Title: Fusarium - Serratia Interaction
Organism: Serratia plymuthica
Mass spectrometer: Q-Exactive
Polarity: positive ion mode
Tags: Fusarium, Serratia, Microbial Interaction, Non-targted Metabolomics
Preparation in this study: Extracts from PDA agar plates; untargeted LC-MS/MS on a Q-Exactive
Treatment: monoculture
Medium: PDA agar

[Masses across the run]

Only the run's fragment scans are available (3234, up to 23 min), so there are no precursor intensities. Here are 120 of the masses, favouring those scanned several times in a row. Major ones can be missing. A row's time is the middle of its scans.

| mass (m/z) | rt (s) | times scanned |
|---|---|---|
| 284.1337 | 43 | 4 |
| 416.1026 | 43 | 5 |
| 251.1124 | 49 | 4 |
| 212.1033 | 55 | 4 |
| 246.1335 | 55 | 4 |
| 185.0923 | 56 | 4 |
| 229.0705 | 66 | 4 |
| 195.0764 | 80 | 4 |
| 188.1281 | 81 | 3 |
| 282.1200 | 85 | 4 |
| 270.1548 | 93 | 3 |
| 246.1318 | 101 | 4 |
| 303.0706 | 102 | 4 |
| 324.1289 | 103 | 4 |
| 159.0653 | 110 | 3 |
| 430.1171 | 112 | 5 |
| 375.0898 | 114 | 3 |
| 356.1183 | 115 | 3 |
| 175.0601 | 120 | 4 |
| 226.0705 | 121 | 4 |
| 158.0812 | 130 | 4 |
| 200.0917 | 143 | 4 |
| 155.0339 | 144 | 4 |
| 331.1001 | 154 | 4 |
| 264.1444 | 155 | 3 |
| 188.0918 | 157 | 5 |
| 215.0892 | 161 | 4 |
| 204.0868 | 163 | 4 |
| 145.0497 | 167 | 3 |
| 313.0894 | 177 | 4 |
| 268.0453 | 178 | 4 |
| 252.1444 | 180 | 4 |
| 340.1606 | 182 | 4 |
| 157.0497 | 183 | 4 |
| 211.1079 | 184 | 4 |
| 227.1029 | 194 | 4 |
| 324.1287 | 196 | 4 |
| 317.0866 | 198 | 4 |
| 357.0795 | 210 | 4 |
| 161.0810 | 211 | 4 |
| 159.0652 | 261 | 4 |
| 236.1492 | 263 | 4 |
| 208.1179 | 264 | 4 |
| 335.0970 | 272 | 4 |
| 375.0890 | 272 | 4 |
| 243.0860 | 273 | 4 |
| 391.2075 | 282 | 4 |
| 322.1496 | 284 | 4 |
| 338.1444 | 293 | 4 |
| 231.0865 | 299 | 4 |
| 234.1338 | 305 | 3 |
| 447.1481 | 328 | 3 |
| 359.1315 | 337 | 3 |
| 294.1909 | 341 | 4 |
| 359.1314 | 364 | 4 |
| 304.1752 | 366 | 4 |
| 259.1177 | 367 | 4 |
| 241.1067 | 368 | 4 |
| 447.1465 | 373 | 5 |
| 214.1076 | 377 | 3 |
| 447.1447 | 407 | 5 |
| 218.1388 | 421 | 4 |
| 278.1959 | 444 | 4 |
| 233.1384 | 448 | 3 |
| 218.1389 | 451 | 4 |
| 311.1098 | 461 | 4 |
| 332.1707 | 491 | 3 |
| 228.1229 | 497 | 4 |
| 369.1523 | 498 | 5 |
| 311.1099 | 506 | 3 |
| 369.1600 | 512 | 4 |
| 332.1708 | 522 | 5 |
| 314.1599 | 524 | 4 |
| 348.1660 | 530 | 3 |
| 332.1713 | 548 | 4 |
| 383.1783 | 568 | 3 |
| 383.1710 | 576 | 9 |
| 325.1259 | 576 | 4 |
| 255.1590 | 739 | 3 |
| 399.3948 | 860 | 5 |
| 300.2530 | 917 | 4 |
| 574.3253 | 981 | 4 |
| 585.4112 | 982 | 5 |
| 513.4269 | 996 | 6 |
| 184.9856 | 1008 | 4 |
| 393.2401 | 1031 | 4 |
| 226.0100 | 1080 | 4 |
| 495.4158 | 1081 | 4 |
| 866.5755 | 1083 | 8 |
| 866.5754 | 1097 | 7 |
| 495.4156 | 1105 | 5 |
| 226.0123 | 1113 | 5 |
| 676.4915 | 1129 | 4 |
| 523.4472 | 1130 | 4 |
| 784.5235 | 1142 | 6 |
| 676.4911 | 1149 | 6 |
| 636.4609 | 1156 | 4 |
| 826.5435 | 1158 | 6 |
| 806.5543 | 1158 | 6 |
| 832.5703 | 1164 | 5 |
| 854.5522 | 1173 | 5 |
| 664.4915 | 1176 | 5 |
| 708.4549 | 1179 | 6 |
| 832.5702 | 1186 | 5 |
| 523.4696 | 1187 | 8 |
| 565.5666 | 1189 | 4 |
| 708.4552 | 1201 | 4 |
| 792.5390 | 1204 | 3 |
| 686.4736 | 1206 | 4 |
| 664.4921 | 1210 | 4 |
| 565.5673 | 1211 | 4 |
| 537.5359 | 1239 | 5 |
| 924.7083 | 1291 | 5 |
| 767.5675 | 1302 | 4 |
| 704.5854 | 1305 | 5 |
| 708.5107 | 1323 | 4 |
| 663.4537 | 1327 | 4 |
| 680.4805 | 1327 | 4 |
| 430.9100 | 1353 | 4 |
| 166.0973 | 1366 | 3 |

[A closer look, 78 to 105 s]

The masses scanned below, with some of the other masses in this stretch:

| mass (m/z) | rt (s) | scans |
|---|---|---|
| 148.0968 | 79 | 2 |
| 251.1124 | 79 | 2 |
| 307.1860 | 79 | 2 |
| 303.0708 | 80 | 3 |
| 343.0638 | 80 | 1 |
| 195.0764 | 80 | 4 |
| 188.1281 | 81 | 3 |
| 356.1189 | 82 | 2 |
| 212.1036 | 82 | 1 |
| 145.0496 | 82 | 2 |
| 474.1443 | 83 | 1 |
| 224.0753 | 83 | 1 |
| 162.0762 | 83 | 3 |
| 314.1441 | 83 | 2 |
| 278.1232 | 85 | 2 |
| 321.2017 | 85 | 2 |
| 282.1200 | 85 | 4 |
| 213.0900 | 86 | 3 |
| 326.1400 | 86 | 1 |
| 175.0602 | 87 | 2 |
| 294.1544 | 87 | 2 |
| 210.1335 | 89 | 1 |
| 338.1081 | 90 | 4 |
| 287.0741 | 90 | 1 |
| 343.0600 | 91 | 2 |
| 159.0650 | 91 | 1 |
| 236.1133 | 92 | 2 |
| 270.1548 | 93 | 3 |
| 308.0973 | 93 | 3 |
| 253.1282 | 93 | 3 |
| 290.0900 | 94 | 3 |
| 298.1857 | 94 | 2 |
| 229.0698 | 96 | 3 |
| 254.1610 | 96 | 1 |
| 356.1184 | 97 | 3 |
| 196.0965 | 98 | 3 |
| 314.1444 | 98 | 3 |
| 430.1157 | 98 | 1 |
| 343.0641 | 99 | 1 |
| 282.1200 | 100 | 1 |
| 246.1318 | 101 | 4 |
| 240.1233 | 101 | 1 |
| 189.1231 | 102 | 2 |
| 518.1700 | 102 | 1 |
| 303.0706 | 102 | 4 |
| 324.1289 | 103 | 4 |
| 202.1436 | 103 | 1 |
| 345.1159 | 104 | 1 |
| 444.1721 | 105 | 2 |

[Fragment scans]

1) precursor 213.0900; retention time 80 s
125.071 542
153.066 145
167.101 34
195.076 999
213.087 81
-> Ion formula probably C9H13N2O4+. (p = 0.82).
Peak formulas, by exact mass: 213.087 C9H13N2O4+ (precursor) | 195.076 C9H11N2O3+ | 153.066 C7H9N2O2+ | 125.071 C6H9N2O+

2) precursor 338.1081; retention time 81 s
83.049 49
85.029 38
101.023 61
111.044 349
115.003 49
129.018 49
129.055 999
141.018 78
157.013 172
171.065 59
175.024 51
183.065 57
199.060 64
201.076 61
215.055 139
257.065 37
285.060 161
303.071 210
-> The ion is C12H20NO10+. (p = 1.00).
Peak formulas, by exact mass: 303.071 C12H15O9+ | 285.060 C12H13O8+ | 215.055 C9H11O6+ | 201.076 C9H13O5+ | 199.060 C9H11O5+ | 183.065 C9H11O4+ | 175.024 C6H7O6+ | 171.065 C8H11O4+ | 157.013 C6H5O5+ | 141.018 C6H5O4+ | 129.055 C6H9O3+ | 129.018 C5H5O4+ | 115.003 C4H3O4+ | 111.044 C6H7O2+ | 101.023 C4H5O3+ | 83.049 C5H7O+

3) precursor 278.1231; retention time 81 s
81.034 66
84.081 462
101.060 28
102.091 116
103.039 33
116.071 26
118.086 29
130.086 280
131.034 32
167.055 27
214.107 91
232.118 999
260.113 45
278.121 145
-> C11H20NO7+; most likely C11H19NO7 as [M+H]+. No structure assigned. (p = 0.95). Class: Carboxylic acids and derivatives.
Peak formulas, by exact mass: 278.121 C11H20NO7+ (precursor) | 260.113 C11H18NO6+ | 232.118 C10H18NO5+ | 214.107 C10H16NO4+ | 130.086 C6H12NO2+ | 102.091 C5H12NO+ | 84.081 C5H10N+ | 81.034 C5H5O+

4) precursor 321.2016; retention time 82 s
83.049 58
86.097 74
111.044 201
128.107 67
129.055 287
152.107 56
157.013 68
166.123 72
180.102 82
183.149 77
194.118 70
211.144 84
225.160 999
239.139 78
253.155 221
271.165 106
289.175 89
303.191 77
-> C14H29N2O6+; most likely C14H28N2O6 as [M+H]+. No structure assigned. (p = 0.92). Class: Organooxygen compounds.
Peak formulas, by exact mass: 303.191 C14H27N2O5+ | 289.175 C13H25N2O5+ | 271.165 C13H23N2O4+ | 253.155 C13H21N2O3+ | 239.139 C12H19N2O3+ | 225.160 C12H21N2O2+ | 211.144 C11H19N2O2+ | 194.118 C11H16NO2+ | 183.149 C10H19N2O+ | 166.123 C10H16NO+ | 157.013 C6H5O5+ | 152.107 C9H14NO+ | 129.055 C6H9O3+ | 128.107 C7H14NO+ | 111.044 C6H7O2+ | 86.097 C5H12N+ | 83.049 C5H7O+

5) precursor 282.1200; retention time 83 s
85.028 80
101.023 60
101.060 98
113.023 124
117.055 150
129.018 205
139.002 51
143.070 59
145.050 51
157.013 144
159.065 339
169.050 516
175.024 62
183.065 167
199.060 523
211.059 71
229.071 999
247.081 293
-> Fragments with one fitting formula: 117.055 C5H9O3+, 101.060 C5H9O2+, 101.023 C4H5O3+, 85.028 C4H5O2+. Formula: undetermined. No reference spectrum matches.

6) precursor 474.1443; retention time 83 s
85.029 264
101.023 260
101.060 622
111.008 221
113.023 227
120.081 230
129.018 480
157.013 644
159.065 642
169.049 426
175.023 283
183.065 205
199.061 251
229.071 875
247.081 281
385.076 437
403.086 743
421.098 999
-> The ion is C16H28NO15+. (p = 0.94).
Peak formulas, by exact mass: 421.098 C16H21O13+ | 403.086 C16H19O12+ | 385.076 C16H17O11+ | 247.081 C10H15O7+ | 229.071 C10H13O6+ | 199.061 C9H11O5+ | 183.065 C9H11O4+ | 175.023 C6H7O6+ | 169.049 C8H9O4+ | 159.065 C7H11O4+ | 157.013 C6H5O5+ | 129.018 C5H5O4+ | 113.023 C5H5O3+ | 111.008 C5H3O3+ | 101.060 C5H9O2+ | 101.023 C4H5O3+ | 85.029 C4H5O2+

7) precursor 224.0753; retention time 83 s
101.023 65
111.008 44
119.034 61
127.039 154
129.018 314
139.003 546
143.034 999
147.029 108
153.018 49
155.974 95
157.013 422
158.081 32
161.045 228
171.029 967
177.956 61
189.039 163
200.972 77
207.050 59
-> C7H14NO7+; most likely C7H10O7 as [M+NH4]+. No structure assigned. (p = 0.99). Class: Carboxylic acids and derivatives.
Peak formulas, by exact mass: 207.050 C7H11O7+ | 189.039 C7H9O6+ | 171.029 C7H7O5+ | 161.045 C6H9O5+ | 157.013 C6H5O5+ | 153.018 C7H5O4+ | 147.029 C5H7O5+ | 143.034 C6H7O4+ | 129.018 C5H5O4+ | 127.039 C6H7O3+ | 119.034 C4H7O4+ | 111.008 C5H3O3+ | 101.023 C4H5O3+

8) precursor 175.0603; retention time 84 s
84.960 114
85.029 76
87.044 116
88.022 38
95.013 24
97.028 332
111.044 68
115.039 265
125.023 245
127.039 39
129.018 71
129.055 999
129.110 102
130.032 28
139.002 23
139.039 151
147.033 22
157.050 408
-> The ion is C7H11O5+. (p = 1.00).
Peak formulas, by exact mass: 157.050 C7H9O4+ | 139.039 C7H7O3+ | 129.055 C6H9O3+ | 129.018 C5H5O4+ | 125.023 C6H5O3+ | 115.039 C5H7O3+ | 111.044 C6H7O2+ | 97.028 C5H5O2+ | 87.044 C4H7O2+ | 85.029 C4H5O2+

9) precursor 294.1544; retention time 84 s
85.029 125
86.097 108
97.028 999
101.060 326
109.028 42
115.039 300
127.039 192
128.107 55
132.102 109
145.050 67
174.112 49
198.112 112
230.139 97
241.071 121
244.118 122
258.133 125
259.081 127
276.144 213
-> C12H24NO7+; most likely C12H23NO7 as [M+H]+. No structure assigned. (p = 0.98).
Peak formulas, by exact mass: 276.144 C12H22NO6+ | 258.133 C12H20NO5+ | 244.118 C11H18NO5+ | 230.139 C11H20NO4+ | 198.112 C10H16NO3+ | 174.112 C8H16NO3+ | 145.050 C6H9O4+ | 132.102 C6H14NO2+ | 128.107 C7H14NO+ | 127.039 C6H7O3+ | 115.039 C5H7O3+ | 109.028 C6H5O2+ | 101.060 C5H9O2+ | 97.028 C5H5O2+ | 86.097 C5H12N+ | 85.029 C4H5O2+

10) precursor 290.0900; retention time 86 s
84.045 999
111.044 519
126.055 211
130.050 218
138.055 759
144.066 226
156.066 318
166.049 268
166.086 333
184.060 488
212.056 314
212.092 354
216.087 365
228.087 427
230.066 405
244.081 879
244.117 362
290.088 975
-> Ion formula probably C11H16NO8+. (p = 0.80).
Peak formulas, by exact mass: 290.088 C11H16NO8+ (precursor) | 244.081 C10H14NO6+ | 230.066 C9H12NO6+ | 228.087 C10H14NO5+ | 216.087 C9H14NO5+ | 212.092 C10H14NO4+ | 212.056 C9H10NO5+ | 184.060 C8H10NO4+ | 166.086 C9H12NO2+ | 166.049 C8H8NO3+ | 156.066 C7H10NO3+ | 144.066 C6H10NO3+ | 138.055 C7H8NO2+ | 130.050 C5H8NO3+ | 126.055 C6H8NO2+ | 111.044 C6H7O2+ | 84.045 C4H6NO+

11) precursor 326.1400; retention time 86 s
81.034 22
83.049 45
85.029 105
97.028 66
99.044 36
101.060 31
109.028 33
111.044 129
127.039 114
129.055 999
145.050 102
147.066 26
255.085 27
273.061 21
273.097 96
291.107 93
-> Fragments with one fitting formula: 85.029 C4H5O2+. Tentative formulas, best first: C19H20NO4+, score 0.41. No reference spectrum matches.

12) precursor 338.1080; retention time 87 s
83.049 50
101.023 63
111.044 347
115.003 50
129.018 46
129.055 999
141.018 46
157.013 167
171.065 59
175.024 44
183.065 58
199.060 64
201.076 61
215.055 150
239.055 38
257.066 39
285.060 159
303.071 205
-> The ion is C12H20NO10+. (p = 1.00).
Peak formulas, by exact mass: 303.071 C12H15O9+ | 285.060 C12H13O8+ | 215.055 C9H11O6+ | 201.076 C9H13O5+ | 199.060 C9H11O5+ | 183.065 C9H11O4+ | 175.024 C6H7O6+ | 171.065 C8H11O4+ | 157.013 C6H5O5+ | 141.018 C6H5O4+ | 129.055 C6H9O3+ | 129.018 C5H5O4+ | 115.003 C4H3O4+ | 111.044 C6H7O2+ | 101.023 C4H5O3+ | 83.049 C5H7O+

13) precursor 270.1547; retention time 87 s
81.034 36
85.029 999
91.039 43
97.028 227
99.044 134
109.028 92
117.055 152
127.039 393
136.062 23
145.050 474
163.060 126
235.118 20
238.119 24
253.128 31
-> C10H24NO7+; most likely C10H20O7 as [M+NH4]+. No structure assigned. (p = 0.99). Class: Organooxygen compounds.
Peak formulas, by exact mass: 145.050 C6H9O4+ | 127.039 C6H7O3+ | 117.055 C5H9O3+ | 109.028 C6H5O2+ | 99.044 C5H7O2+ | 97.028 C5H5O2+ | 91.039 C3H7O3+ | 85.029 C4H5O2+

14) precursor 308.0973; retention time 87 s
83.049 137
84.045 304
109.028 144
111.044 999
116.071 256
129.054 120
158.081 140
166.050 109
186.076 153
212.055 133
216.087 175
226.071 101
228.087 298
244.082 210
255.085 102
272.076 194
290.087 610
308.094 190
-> The ion is C11H18NO9+. (p = 0.99).
Peak formulas, by exact mass: 290.087 C11H16NO8+ | 272.076 C11H14NO7+ | 244.082 C10H14NO6+ | 228.087 C10H14NO5+ | 226.071 C10H12NO5+ | 216.087 C9H14NO5+ | 212.055 C9H10NO5+ | 186.076 C8H12NO4+ | 166.050 C8H8NO3+ | 158.081 C7H12NO3+ | 129.054 C6H9O3+ | 116.071 C5H10NO2+ | 111.044 C6H7O2+ | 109.028 C6H5O2+ | 84.045 C4H6NO+ | 83.049 C5H7O+

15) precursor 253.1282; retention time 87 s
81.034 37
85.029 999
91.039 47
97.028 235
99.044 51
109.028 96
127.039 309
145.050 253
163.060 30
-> Appears at about the same time as scan 13, and together they fit one molecule, C10H20O7, as [M+NH4]+ there and [M+H]+ here. That would make the ion C10H21O7+.
Peak formulas, by exact mass: 127.039 C6H7O3+ | 109.028 C6H5O2+ | 99.044 C5H7O2+ | 97.028 C5H5O2+ | 91.039 C3H7O3+ | 85.029 C4H5O2+

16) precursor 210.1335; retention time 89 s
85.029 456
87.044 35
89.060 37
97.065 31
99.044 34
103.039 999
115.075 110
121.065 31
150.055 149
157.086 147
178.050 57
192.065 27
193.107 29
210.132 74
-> C8H20NO5+; most likely C8H16O5 as [M+NH4]+. No structure assigned. (p = 0.86).
Peak formulas, by exact mass: 210.132 C8H20NO5+ (precursor) | 157.086 C8H13O3+ | 115.075 C6H11O2+ | 103.039 C4H7O3+ | 85.029 C4H5O2+

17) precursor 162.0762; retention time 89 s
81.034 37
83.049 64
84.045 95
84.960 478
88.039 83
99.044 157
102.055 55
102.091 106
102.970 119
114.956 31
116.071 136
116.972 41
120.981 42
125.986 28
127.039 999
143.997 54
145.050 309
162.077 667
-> C6H12NO4+; most likely C6H8O4 as [M+NH4]+. No structure assigned. (p = 0.80).
Peak formulas, by exact mass: 162.077 C6H12NO4+ (precursor) | 145.050 C6H9O4+ | 127.039 C6H7O3+ | 99.044 C5H7O2+ | 83.049 C5H7O+

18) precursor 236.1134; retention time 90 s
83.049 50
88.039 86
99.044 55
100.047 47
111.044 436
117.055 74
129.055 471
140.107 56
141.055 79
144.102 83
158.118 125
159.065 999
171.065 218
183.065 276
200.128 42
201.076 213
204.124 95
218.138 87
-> C9H18NO6+; most likely C9H14O6 as [M+NH4]+. No structure assigned. (p = 0.82).
Structure candidates for C9H14O6 [M+NH4]+, most likely first: 33% triacetin, CC(=O)OCC(COC(C)=O)OC(C)=O | 4% 1,1-diacetyloxypropan-2-yl acetate, CC(=O)OC(C)C(OC(C)=O)OC(C)=O | 4% [(2R,3S)-2-acetyloxy-1-hydroxy-5-oxopentan-3-yl] acetate, CC(=O)OC(CO)C(CC=O)OC(C)=O | 59% not listed
Peak formulas, by exact mass: 201.076 C9H13O5+ | 183.065 C9H11O4+ | 171.065 C8H11O4+ | 159.065 C7H11O4+ | 158.118 C8H16NO2+ | 141.055 C7H9O3+ | 129.055 C6H9O3+ | 117.055 C5H9O3+ | 111.044 C6H7O2+ | 99.044 C5H7O2+ | 83.049 C5H7O+

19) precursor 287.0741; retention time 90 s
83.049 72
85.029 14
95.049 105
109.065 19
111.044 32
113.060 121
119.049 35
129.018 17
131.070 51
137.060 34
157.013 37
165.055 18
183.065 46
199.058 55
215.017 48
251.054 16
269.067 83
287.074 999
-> Ion formula probably C10H16NaO8+. (p = 0.63).
Peak formulas, by exact mass: 287.074 C10H16NaO8+ (precursor) | 215.017 C6H8NaO7+ | 199.058 C7H12NaO5+ | 183.065 C9H11O4+ | 165.055 C9H9O3+ | 157.013 C6H5O5+ | 137.060 C8H9O2+ | 131.070 C6H11O3+ | 129.018 C5H5O4+ | 119.049 C8H7O+ | 113.060 C6H9O2+ | 111.044 C6H7O2+ | 109.065 C7H9O+ | 95.049 C6H7O+ | 85.029 C4H5O2+ | 83.049 C5H7O+

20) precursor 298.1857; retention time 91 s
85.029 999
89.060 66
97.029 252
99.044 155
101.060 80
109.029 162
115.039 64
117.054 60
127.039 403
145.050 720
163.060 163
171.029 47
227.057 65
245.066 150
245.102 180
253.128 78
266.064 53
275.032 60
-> Fragments with one fitting formula: 97.029 C5H5O2+, 89.060 C4H9O2+, 85.029 C4H5O2+. Formula: undetermined. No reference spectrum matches.

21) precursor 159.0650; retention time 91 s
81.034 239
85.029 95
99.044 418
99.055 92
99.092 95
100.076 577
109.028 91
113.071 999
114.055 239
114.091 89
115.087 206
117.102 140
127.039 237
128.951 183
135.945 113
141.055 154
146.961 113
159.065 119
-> C7H11O4+; most likely C7H10O4 as [M+H]+. No structure assigned. Some main peaks are unassigned, so the spectrum may be mixed.

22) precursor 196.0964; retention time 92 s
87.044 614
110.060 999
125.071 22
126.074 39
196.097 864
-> The ion is C10H14NO3+. (p = 1.00).
Peak formulas, by exact mass: 196.097 C10H14NO3+ (precursor) | 110.060 C6H8NO+ | 87.044 C4H7O2+

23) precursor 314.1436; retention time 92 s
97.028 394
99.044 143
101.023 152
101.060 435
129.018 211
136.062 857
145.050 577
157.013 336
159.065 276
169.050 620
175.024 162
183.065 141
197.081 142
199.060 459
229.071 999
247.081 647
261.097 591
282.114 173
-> C11H24NO9+; most likely C11H20O9 as [M+NH4]+. No structure assigned. (p = 0.79).
Peak formulas, by exact mass: 261.097 C11H17O7+ | 247.081 C10H15O7+ | 229.071 C10H13O6+ | 199.060 C9H11O5+ | 197.081 C10H13O4+ | 183.065 C9H11O4+ | 169.050 C8H9O4+ | 159.065 C7H11O4+ | 157.013 C6H5O5+ | 145.050 C6H9O4+ | 129.018 C5H5O4+ | 101.060 C5H9O2+ | 101.023 C4H5O3+ | 99.044 C5H7O2+ | 97.028 C5H5O2+

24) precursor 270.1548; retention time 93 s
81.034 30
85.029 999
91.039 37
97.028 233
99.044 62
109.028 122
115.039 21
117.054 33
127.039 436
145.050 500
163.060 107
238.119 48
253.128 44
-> C10H24NO7+; most likely C10H20O7 as [M+NH4]+. No structure assigned. (p = 0.99). Class: Organooxygen compounds.
Peak formulas, by exact mass: 253.128 C10H21O7+ | 145.050 C6H9O4+ | 127.039 C6H7O3+ | 109.028 C6H5O2+ | 99.044 C5H7O2+ | 97.028 C5H5O2+ | 85.029 C4H5O2+

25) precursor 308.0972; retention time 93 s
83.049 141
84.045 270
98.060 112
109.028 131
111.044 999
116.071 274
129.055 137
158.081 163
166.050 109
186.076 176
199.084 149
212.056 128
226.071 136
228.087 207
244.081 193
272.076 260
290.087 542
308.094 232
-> The ion is C11H18NO9+. (p = 0.99).
Peak formulas, by exact mass: 308.094 C11H18NO9+ (precursor) | 290.087 C11H16NO8+ | 272.076 C11H14NO7+ | 244.081 C10H14NO6+ | 228.087 C10H14NO5+ | 226.071 C10H12NO5+ | 212.056 C9H10NO5+ | 199.084 C9H13NO4+• | 186.076 C8H12NO4+ | 166.050 C8H8NO3+ | 158.081 C7H12NO3+ | 129.055 C6H9O3+ | 116.071 C5H10NO2+ | 111.044 C6H7O2+ | 109.028 C6H5O2+ | 98.060 C5H8NO+ | 84.045 C4H6NO+ | 83.049 C5H7O+

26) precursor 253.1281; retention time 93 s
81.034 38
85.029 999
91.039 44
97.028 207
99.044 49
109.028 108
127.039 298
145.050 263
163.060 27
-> Appears at about the same time as scan 13, and together they fit one molecule, C10H20O7, as [M+NH4]+ there and [M+H]+ here. The ion is then C10H21O7+.
Peak formulas, by exact mass: 127.039 C6H7O3+ | 109.028 C6H5O2+ | 99.044 C5H7O2+ | 97.028 C5H5O2+ | 91.039 C3H7O3+ | 85.029 C4H5O2+

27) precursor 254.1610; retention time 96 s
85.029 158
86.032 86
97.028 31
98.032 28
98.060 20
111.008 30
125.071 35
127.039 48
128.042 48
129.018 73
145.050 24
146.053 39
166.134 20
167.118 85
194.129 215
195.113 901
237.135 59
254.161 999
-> Tentatively Verpacamide A, NC(N)=NCCCC1NC(=O)C2CCCN2C1=O or a related isomer (C11H19N5O2, [M+H]+). (p = 0.57). Class: Carboxylic acids and derivatives.
Peak formulas, by exact mass: 254.161 C11H20N5O2+ (precursor) | 237.135 C11H17N4O2+ | 195.113 C10H15N2O2+ | 194.129 C10H16N3O+ | 167.118 C9H15N2O+ | 85.029 C4H5O2+

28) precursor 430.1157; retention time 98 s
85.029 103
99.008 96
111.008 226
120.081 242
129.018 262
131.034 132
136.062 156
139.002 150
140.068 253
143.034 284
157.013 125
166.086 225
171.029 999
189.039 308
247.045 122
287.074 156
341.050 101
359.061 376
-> Fragments with one fitting formula: 157.013 C6H5O5+, 120.081 C8H10N+, 111.008 C5H3O3+, 99.008 C4H3O3+, 85.029 C4H5O2+. Often a marker: 120.081 (phenylalanine immonium); isomers are possible. Formula: undetermined. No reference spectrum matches.

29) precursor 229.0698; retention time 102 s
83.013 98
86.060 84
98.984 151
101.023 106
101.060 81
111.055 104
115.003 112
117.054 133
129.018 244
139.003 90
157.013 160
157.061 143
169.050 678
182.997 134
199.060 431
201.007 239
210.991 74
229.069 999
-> Neutral losses: CH2O to 199.060, C2H4O2 to 169.050, C6H10O4 to 83.013. Fragments with one fitting formula: 157.061 C6H9N2O3+, 117.054 C5H9O3+, 115.003 C4H3O4+, 111.055 C5H7N2O+, 101.060 C5H9O2+, 101.023 C4H5O3+, 86.060 C4H8NO+, 83.013 C4H3O2+. Formula: undetermined. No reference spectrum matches.

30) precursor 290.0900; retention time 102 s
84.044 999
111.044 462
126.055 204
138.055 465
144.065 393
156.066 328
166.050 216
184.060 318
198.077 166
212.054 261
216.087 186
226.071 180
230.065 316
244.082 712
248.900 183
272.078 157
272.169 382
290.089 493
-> Ion formula probably C11H16NO8+. (p = 0.80).
Peak formulas, by exact mass: 290.089 C11H16NO8+ (precursor) | 272.078 C11H14NO7+ | 244.082 C10H14NO6+ | 230.065 C9H12NO6+ | 226.071 C10H12NO5+ | 216.087 C9H14NO5+ | 212.054 C9H10NO5+ | 198.077 C9H12NO4+ | 184.060 C8H10NO4+ | 166.050 C8H8NO3+ | 156.066 C7H10NO3+ | 144.065 C6H10NO3+ | 138.055 C7H8NO2+ | 126.055 C6H8NO2+ | 111.044 C6H7O2+ | 84.044 C4H6NO+

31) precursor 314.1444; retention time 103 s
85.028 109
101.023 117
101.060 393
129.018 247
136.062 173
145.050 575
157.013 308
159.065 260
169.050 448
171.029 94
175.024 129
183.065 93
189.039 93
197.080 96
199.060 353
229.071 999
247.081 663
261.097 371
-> C11H24NO9+; most likely C11H20O9 as [M+NH4]+. No structure assigned. (p = 0.79).
Peak formulas, by exact mass: 261.097 C11H17O7+ | 247.081 C10H15O7+ | 229.071 C10H13O6+ | 199.060 C9H11O5+ | 197.080 C10H13O4+ | 183.065 C9H11O4+ | 171.029 C7H7O5+ | 169.050 C8H9O4+ | 159.065 C7H11O4+ | 157.013 C6H5O5+ | 145.050 C6H9O4+ | 129.018 C5H5O4+ | 101.060 C5H9O2+ | 101.023 C4H5O3+ | 85.028 C4H5O2+

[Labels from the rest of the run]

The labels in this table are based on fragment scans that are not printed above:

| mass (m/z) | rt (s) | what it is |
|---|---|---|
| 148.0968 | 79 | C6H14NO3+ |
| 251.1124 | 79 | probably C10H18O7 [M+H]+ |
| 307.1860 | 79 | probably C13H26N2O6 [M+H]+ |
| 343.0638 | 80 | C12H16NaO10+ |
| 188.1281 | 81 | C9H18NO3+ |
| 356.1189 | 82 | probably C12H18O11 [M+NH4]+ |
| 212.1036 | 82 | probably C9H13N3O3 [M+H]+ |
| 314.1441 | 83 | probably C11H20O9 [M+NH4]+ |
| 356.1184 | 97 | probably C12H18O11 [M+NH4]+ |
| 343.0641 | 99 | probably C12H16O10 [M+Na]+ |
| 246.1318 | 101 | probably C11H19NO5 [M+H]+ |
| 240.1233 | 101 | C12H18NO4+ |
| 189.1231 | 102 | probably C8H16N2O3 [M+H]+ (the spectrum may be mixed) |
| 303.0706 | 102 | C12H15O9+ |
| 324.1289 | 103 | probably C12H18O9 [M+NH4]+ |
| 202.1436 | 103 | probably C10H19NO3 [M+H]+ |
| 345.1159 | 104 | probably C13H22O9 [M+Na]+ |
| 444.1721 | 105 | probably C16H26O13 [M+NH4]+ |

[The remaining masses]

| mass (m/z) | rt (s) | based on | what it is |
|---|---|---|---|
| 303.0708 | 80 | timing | probably [M+H-2H2O]+ of the molecule that gives 356.1189 (C12H18O11) |
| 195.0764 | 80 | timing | probably [M+H-NH3]+ of the molecule that gives 212.1036 (C9H13N3O3) |
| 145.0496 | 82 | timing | probably [M+H]+ of the molecule that gives 162.0762 (C6H8O4) |
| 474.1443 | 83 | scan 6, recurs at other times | C16H28NO15+ (perhaps background, or a peak's tail) |
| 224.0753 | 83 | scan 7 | probably C7H10O7 [M+NH4]+ |
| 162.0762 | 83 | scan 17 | probably C6H8O4 [M+NH4]+ |
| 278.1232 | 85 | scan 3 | probably C11H19NO7 [M+H]+ |
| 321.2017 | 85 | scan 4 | probably C14H28N2O6 [M+H]+ |
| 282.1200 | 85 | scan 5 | unassigned |
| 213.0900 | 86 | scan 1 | tentatively C9H13N2O4+ |
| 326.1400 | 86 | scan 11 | unassigned |
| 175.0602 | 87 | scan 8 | C7H11O5+ |
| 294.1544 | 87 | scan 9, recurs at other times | probably C12H23NO7 [M+H]+ (perhaps background, or a peak's tail) |
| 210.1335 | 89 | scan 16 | probably C8H16O5 [M+NH4]+ |
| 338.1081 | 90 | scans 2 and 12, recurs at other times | C12H20NO10+ (perhaps background, or a peak's tail) |
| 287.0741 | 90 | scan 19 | tentatively C10H16NaO8+ |
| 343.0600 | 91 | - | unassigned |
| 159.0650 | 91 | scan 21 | probably C7H10O4 [M+H]+ (the spectrum may be mixed) |
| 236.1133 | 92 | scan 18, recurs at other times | probably C9H14O6 [M+NH4]+ (perhaps background, or a peak's tail) |
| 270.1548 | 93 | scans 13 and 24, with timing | probably [M+NH4]+ of the molecule that gives 253.1282 (C10H20O7) |
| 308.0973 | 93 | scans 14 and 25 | C11H18NO9+ |
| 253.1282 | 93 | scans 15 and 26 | probably C10H20O7 [M+H]+ |
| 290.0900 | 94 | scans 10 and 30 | tentatively C11H16NO8+ |
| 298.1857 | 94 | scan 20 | unassigned |
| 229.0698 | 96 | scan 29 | unassigned |
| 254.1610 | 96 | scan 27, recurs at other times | tentatively Verpacamide A or an isomer, C11H19N5O2 [M+H]+ (perhaps background, or a peak's tail) |
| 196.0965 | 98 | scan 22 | C10H14NO3+ |
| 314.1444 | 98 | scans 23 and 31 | probably C11H20O9 [M+NH4]+ |
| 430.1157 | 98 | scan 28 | unassigned |
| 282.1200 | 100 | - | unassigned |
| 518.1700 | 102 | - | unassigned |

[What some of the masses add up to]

- At 82 s, 2 masses probably come from one molecule, C12H18O11: 356.1189 [M+NH4]+ and 303.0708 [M+H-2H2O]+.
- At 82 s, 2 masses probably come from one molecule, C9H13N3O3: 212.1036 [M+H]+ and 195.0764 [M+H-NH3]+.
- At 83 s, 2 masses probably come from one molecule, C6H8O4: 162.0762 [M+NH4]+ and 145.0496 [M+H]+.
- At 93 s, 2 masses probably come from one molecule, C10H20O7: 253.1282 [M+H]+ and 270.1548 [M+NH4]+.